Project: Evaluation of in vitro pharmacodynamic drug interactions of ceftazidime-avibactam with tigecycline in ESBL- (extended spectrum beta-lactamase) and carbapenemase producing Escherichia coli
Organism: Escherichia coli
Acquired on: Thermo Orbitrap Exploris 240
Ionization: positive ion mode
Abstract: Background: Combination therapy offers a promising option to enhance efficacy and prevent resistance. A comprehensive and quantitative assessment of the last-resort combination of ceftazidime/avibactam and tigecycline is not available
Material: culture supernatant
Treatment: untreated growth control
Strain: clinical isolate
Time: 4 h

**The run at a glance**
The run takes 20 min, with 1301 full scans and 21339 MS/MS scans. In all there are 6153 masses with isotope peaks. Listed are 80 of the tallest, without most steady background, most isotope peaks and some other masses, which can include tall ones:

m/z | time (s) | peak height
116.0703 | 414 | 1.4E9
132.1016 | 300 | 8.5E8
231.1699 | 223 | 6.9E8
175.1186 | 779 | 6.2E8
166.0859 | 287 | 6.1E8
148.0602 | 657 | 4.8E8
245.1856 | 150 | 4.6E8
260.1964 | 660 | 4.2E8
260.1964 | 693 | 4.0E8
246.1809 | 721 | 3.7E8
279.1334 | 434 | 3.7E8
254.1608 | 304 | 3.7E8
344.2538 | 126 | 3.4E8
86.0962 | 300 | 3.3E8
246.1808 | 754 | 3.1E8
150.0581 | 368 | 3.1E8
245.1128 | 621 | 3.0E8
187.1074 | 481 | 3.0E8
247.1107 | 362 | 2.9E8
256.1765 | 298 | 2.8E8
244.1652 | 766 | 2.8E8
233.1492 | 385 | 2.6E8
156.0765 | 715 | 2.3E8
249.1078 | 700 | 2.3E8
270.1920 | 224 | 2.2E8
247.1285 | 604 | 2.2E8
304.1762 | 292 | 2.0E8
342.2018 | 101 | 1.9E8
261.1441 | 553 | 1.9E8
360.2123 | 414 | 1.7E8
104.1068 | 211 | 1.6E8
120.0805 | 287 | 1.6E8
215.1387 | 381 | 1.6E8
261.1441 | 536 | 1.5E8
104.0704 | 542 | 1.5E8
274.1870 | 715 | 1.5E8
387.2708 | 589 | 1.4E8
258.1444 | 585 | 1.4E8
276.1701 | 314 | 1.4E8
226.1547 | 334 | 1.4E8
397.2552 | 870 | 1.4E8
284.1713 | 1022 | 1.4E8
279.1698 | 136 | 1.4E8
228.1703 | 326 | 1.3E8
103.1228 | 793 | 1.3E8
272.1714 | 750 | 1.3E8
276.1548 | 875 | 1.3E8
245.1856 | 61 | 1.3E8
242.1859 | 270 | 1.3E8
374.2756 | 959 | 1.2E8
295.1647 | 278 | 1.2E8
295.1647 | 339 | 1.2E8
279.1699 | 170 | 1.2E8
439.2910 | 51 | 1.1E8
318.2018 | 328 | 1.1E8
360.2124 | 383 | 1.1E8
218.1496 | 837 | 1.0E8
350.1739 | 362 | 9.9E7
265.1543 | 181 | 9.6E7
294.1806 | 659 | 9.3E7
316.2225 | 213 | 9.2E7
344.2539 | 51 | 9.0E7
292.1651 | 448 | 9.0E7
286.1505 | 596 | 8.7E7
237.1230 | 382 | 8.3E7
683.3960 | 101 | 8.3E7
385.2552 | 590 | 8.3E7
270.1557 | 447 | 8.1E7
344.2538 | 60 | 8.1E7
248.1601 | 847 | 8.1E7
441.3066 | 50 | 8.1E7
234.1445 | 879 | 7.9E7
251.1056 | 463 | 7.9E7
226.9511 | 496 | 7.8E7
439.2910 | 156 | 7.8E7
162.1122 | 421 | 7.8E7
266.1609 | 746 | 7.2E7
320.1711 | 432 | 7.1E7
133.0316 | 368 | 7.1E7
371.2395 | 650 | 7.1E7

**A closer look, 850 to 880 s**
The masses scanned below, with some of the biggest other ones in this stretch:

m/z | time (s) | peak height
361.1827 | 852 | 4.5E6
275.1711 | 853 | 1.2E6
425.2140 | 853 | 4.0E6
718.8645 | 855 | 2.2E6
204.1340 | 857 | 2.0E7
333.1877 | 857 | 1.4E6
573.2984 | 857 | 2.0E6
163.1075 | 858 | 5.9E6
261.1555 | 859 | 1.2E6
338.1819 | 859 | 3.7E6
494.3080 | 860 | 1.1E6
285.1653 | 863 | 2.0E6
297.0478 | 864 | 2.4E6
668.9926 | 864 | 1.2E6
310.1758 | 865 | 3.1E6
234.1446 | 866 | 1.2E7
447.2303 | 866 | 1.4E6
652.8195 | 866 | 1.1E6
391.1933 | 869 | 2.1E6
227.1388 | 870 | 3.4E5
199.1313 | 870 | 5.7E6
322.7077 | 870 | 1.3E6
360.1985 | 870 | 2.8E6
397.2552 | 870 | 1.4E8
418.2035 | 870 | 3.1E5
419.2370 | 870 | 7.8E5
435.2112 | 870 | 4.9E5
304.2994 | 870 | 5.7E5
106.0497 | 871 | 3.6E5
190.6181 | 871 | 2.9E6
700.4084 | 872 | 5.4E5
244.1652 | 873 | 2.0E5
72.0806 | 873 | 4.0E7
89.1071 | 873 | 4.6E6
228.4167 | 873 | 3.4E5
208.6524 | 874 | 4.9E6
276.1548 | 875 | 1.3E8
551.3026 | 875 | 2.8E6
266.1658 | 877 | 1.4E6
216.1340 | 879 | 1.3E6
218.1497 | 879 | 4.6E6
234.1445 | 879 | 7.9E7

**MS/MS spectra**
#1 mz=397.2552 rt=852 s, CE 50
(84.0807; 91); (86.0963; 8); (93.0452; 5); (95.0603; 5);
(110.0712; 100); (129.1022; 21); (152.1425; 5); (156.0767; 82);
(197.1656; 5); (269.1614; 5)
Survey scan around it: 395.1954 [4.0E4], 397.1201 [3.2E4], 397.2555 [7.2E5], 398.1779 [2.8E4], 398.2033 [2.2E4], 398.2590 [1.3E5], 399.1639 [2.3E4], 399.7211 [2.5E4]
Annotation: Tentatively CC(C)CC(NC(=O)C(Cc1cnc[nH]1)NC(=O)C(N)CCCCN)C(=O)O or a related isomer (C18H32N6O4, [M+H]+). Estimated probability 0.52. Likely class: Polypeptides.
Assigned peaks: m/z 84.0807 C5H10N+; m/z 86.0963 C5H12N+; m/z 93.0452 C5H5N2+; m/z 95.0603 C5H7N2+; m/z 110.0712 C5H8N3+; m/z 129.1022 C6H13N2O+; m/z 152.1425 C10H18N+; m/z 156.0767 C6H10N3O2+; m/z 197.1656 C11H21N2O+

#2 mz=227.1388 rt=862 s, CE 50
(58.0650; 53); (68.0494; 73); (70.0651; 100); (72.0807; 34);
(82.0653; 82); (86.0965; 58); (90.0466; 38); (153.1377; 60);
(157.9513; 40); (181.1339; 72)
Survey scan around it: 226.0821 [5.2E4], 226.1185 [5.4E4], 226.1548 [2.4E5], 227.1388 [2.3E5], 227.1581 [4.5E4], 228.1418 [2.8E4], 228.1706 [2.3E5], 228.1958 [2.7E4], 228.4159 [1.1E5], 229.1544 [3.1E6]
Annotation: Likely formula C11H18N2O3 ([M+H]+, ion C11H19N2O3+). Estimated probability 0.97. Likely class: Carboxylic acids and derivatives.
Candidates for C11H18N2O3 [M+H]+, with the chance of each: cyclo(L-Leu-L-4-Hyp), CC(C)CC1NC(=O)C2CC(O)CN2C1=O, p=0.12; CC(C)CC1NC(=O)C2C(O)CCN2C1=O, p=0.10; CCC(C)C1NC(=O)C2C(O)CCN2C1=O, p=0.07; CCC(C)C1NC(=O)C2CCC(O)N2C1=O, p=0.04; Staphyloamide A, CCC(C)C1NC(=O)C2(O)CCCN2C1=O, p=0.04; not listed, p=0.63
Assigned peaks: m/z 58.0650 C3H8N+; m/z 68.0494 C4H6N+; m/z 70.0651 C4H8N+; m/z 72.0807 C4H10N+; m/z 82.0653 C5H8N+; m/z 86.0965 C5H12N+; m/z 90.0466 C7H6+•; m/z 153.1377 C9H17N2+; m/z 181.1339 C10H17N2O+

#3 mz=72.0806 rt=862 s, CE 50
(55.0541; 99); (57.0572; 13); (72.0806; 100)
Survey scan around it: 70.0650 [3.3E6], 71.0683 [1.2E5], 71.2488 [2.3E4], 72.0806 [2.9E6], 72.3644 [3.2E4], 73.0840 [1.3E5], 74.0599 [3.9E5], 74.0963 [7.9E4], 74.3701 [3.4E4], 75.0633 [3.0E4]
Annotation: Ion formula C4H10N+; adduct and structure open. May be an in-source fragment. Estimated probability 1.00.
Assigned peaks: m/z 55.0541 C4H7+; m/z 72.0806 C4H10N+ precursor

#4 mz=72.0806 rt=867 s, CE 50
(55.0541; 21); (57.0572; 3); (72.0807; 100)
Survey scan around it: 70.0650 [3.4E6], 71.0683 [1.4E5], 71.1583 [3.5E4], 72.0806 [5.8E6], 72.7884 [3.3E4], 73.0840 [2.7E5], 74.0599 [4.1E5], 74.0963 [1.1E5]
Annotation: Ion formula C4H10N+; adduct and structure open. May be an in-source fragment. Estimated probability 1.00.
Assigned peaks: m/z 55.0541 C4H7+; m/z 72.0807 C4H10N+ precursor

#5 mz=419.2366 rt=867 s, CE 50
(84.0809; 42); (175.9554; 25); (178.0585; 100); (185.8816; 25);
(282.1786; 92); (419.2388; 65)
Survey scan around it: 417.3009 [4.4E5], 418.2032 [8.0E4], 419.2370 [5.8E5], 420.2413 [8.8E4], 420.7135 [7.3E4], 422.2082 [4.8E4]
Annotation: This mass peaks at the same time as that of scan 1, and the two masses fit one molecule, C18H32N6O4, as [M+H]+ there and [M+Na]+ here. The ion is then C18H32N6NaO4+.
Assigned peaks: m/z 84.0809 C5H10N+; m/z 178.0585 C6H9N3NaO2+; m/z 282.1786 C12H25N3NaO3+; m/z 419.2388 C18H32N6NaO4+ precursor

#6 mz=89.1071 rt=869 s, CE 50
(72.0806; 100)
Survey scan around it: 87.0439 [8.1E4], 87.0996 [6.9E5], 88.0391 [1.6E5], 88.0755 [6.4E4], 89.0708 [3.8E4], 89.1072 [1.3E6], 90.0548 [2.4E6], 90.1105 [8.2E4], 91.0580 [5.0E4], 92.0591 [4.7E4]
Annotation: Likely formula C4H12N2 ([M+H]+, ion C4H13N2+). Estimated probability 0.83. Likely class: Organonitrogen compounds. A better scan would help confirm this.
Candidates for C4H12N2 [M+H]+, with the chance of each: Putrescine, NCCCCN, p=0.33; N-Ethylethylenediamine, CCNCCN, p=0.04; 1,1-Dimethylethylenediamine, CN(C)CCN, p=0.04; not listed, p=0.59
Assigned peaks: m/z 72.0806 C4H10N+

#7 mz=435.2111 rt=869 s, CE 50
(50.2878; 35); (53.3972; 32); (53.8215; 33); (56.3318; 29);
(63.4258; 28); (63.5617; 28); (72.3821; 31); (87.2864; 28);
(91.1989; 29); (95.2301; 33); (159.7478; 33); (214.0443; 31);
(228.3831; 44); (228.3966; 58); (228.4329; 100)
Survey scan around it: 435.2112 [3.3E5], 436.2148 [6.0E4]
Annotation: This mass peaks at the same time as that of scan 1, and the two masses fit one molecule, C18H32N6O4, as [M+H]+ there and [M+K]+ here. The ion is then C18H32KN6O4+.

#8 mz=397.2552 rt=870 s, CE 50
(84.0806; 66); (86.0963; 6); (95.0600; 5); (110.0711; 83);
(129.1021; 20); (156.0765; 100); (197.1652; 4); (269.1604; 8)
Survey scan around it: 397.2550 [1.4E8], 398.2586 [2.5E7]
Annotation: Tentatively CC(C)CC(NC(=O)C(Cc1cnc[nH]1)NC(=O)C(N)CCCCN)C(=O)O or a related isomer (C18H32N6O4, [M+H]+). Estimated probability 0.53. Likely class: Polypeptides.
Assigned peaks: m/z 84.0806 C5H10N+; m/z 86.0963 C5H12N+; m/z 95.0600 C5H7N2+; m/z 110.0711 C5H8N3+; m/z 129.1021 C6H13N2O+; m/z 156.0765 C6H10N3O2+; m/z 197.1652 C11H21N2O+; m/z 269.1604 C12H21N4O3+

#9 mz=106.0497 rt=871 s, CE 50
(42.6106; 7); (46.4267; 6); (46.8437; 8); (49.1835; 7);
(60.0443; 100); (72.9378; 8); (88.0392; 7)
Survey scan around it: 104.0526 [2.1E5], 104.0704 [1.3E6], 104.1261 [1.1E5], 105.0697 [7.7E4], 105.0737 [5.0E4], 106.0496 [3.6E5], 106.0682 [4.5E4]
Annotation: Likely formula C3H7NO3 ([M+H]+, ion C3H8NO3+). Estimated probability 0.85.
Candidates for C3H7NO3 [M+H]+, with the chance of each: SERINE, NC(CO)C(=O)O, p=0.15; not listed, p=0.85
Assigned peaks: m/z 60.0443 C2H6NO+; m/z 88.0392 C3H6NO2+

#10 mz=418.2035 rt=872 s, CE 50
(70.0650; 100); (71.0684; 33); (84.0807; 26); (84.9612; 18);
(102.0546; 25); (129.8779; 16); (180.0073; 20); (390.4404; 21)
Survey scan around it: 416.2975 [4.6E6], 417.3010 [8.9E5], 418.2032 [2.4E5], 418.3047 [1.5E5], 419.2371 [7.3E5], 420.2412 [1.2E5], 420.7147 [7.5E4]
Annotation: Small ions: 102.0546 C4H8NO2+, 84.0807 C5H10N+, 70.0650 C4H8N+. Possible markers: 84.0807 (lysine or pipecolate immonium), 70.0650 (proline immonium).

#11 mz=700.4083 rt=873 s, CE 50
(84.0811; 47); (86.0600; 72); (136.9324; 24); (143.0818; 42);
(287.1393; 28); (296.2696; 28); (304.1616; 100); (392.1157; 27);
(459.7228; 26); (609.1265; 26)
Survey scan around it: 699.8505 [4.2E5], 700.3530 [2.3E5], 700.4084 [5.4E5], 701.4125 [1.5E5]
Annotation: Candidate ion formulas, none certain: C38H51FN9O3+, score 0.17. Small ions: 143.0818 C6H11N2O2+, 86.0600 C4H8NO+, 84.0811 C5H10N+. Possible markers: 84.0811 (lysine or pipecolate immonium).

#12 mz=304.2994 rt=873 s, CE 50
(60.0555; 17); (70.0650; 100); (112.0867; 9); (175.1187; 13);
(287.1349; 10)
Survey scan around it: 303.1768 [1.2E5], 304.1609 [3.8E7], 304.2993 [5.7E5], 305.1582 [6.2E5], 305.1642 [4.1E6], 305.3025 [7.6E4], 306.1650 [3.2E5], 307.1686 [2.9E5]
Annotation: Tentatively Benzododecinium, CCCCCCCCCCCC[N+](C)(C)Cc1ccccc1 or a related isomer (C21H38N, [M]+). Estimated probability 0.68. The spectrum may be mixed.
Assigned peaks: m/z 70.0650 C4H8N+

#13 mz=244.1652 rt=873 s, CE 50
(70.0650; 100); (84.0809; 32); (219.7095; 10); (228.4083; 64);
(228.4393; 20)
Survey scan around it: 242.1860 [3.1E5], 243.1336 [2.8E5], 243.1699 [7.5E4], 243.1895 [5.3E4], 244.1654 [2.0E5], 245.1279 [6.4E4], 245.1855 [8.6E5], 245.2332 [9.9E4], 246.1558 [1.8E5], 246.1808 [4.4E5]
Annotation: Likely formula C11H21N3O3 ([M+H]+, ion C11H22N3O3+). Estimated probability 0.93. Likely class: Carboxylic acids and derivatives.
Assigned peaks: m/z 70.0650 C4H8N+; m/z 84.0809 C5H10N+

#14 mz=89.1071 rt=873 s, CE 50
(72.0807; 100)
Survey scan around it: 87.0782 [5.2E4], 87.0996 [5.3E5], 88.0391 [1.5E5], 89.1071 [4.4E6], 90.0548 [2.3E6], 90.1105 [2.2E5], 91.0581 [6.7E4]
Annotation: Ion formula C4H13N2+; adduct and structure open. Estimated probability 0.98. Likely class: Organonitrogen compounds. A better scan would help confirm this.
Candidates for C4H12N2 [M+H]+, with the chance of each: Putrescine, NCCCCN, p=0.14; 1,1-Dimethylethylenediamine, CN(C)CCN, p=0.04; N'-methylpropane-1,3-diamine, CNCCCN, p=0.03; N-Ethylethylenediamine, CCNCCN, p=0.03; not listed, p=0.76
Assigned peaks: m/z 72.0807 C4H10N+

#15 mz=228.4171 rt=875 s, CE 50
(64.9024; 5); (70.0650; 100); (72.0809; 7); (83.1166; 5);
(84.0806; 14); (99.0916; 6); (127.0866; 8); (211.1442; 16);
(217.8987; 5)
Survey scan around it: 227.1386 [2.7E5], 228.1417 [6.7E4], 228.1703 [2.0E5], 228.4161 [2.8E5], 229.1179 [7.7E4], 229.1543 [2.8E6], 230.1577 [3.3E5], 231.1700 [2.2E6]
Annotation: Unknown.

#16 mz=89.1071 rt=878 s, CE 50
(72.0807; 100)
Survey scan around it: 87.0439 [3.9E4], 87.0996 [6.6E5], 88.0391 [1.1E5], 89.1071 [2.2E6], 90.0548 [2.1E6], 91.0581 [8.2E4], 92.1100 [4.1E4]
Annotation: Likely formula C4H12N2 ([M+H]+, ion C4H13N2+). Estimated probability 0.92. Likely class: Organonitrogen compounds.
Candidates for C4H12N2 [M+H]+, with the chance of each: Putrescine, NCCCCN, p=0.37; N-Ethylethylenediamine, CCNCCN, p=0.06; 1,1-Dimethylethylenediamine, CN(C)CCN, p=0.05; not listed, p=0.52
Assigned peaks: m/z 72.0807 C4H10N+

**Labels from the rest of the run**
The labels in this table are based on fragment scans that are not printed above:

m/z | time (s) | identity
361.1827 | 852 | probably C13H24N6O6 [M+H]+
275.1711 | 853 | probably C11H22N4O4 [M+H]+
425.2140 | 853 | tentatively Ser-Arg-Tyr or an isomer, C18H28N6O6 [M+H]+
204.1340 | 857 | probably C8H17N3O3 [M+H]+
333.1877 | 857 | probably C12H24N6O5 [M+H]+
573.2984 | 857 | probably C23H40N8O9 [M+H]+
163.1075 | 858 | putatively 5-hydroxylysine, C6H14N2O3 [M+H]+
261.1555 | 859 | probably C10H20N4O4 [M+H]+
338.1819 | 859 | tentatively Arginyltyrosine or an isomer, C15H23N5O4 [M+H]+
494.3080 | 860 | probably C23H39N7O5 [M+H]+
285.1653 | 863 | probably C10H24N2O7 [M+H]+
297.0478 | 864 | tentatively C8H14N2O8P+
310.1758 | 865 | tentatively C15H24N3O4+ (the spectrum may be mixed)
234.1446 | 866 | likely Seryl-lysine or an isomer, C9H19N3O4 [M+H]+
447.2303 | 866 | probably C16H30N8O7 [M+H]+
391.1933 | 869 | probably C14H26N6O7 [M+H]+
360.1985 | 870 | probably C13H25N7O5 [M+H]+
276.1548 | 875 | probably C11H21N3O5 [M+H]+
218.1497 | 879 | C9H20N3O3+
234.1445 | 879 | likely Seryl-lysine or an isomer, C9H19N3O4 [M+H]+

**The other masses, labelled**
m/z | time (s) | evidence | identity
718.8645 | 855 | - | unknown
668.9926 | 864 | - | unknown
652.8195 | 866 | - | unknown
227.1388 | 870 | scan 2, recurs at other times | probably C11H18N2O3 [M+H]+ (perhaps background, or a peak's tail)
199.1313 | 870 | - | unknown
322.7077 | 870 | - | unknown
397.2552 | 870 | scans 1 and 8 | tentatively CC(C)CC(NC(=O)C(Cc1cnc[nH]1)NC(=O)C(N)CCCCN)C(=O)O or an isomer, C18H32N6O4 [M+H]+
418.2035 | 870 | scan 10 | unknown
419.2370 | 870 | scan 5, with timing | probably [M+Na]+ of the molecule that gives 397.2552 (C18H32N6O4)
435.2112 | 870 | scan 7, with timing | probably [M+K]+ of the molecule that gives 397.2552 (C18H32N6O4)
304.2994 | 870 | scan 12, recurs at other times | tentatively Benzododecinium or an isomer, C21H38N [M]+ (the spectrum may be mixed), usually a lab contaminant (perhaps background, or a peak's tail)
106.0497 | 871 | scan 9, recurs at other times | probably C3H7NO3 [M+H]+ (perhaps background, or a peak's tail)
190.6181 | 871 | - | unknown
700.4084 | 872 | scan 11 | unknown
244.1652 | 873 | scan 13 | probably C11H21N3O3 [M+H]+
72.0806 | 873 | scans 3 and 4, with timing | probably [M+H-NH3]+ of the molecule that gives 89.1071 (C4H12N2)
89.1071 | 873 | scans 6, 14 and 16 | probably C4H12N2 [M+H]+
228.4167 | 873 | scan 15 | unknown
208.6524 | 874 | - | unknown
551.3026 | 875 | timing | probably [2M+H]+ of the molecule that gives 276.1548 (C11H21N3O5)
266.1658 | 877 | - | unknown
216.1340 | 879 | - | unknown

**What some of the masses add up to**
- At 870 s, 3 masses probably come from one molecule, tentatively CC(C)CC(NC(=O)C(Cc1cnc[nH]1)NC(=O)C(N)CCCCN)C(=O)O or an isomer (C18H32N6O4): 397.2552 [M+H]+, 419.2370 [M+Na]+ and 435.2112 [M+K]+.
- At 873 s, 2 masses probably come from one molecule, C4H12N2: 89.1071 [M+H]+ and 72.0806 [M+H-NH3]+.
- At 875 s, 2 masses probably come from one molecule, C11H21N3O5: 276.1548 [M+H]+ and 551.3026 [2M+H]+.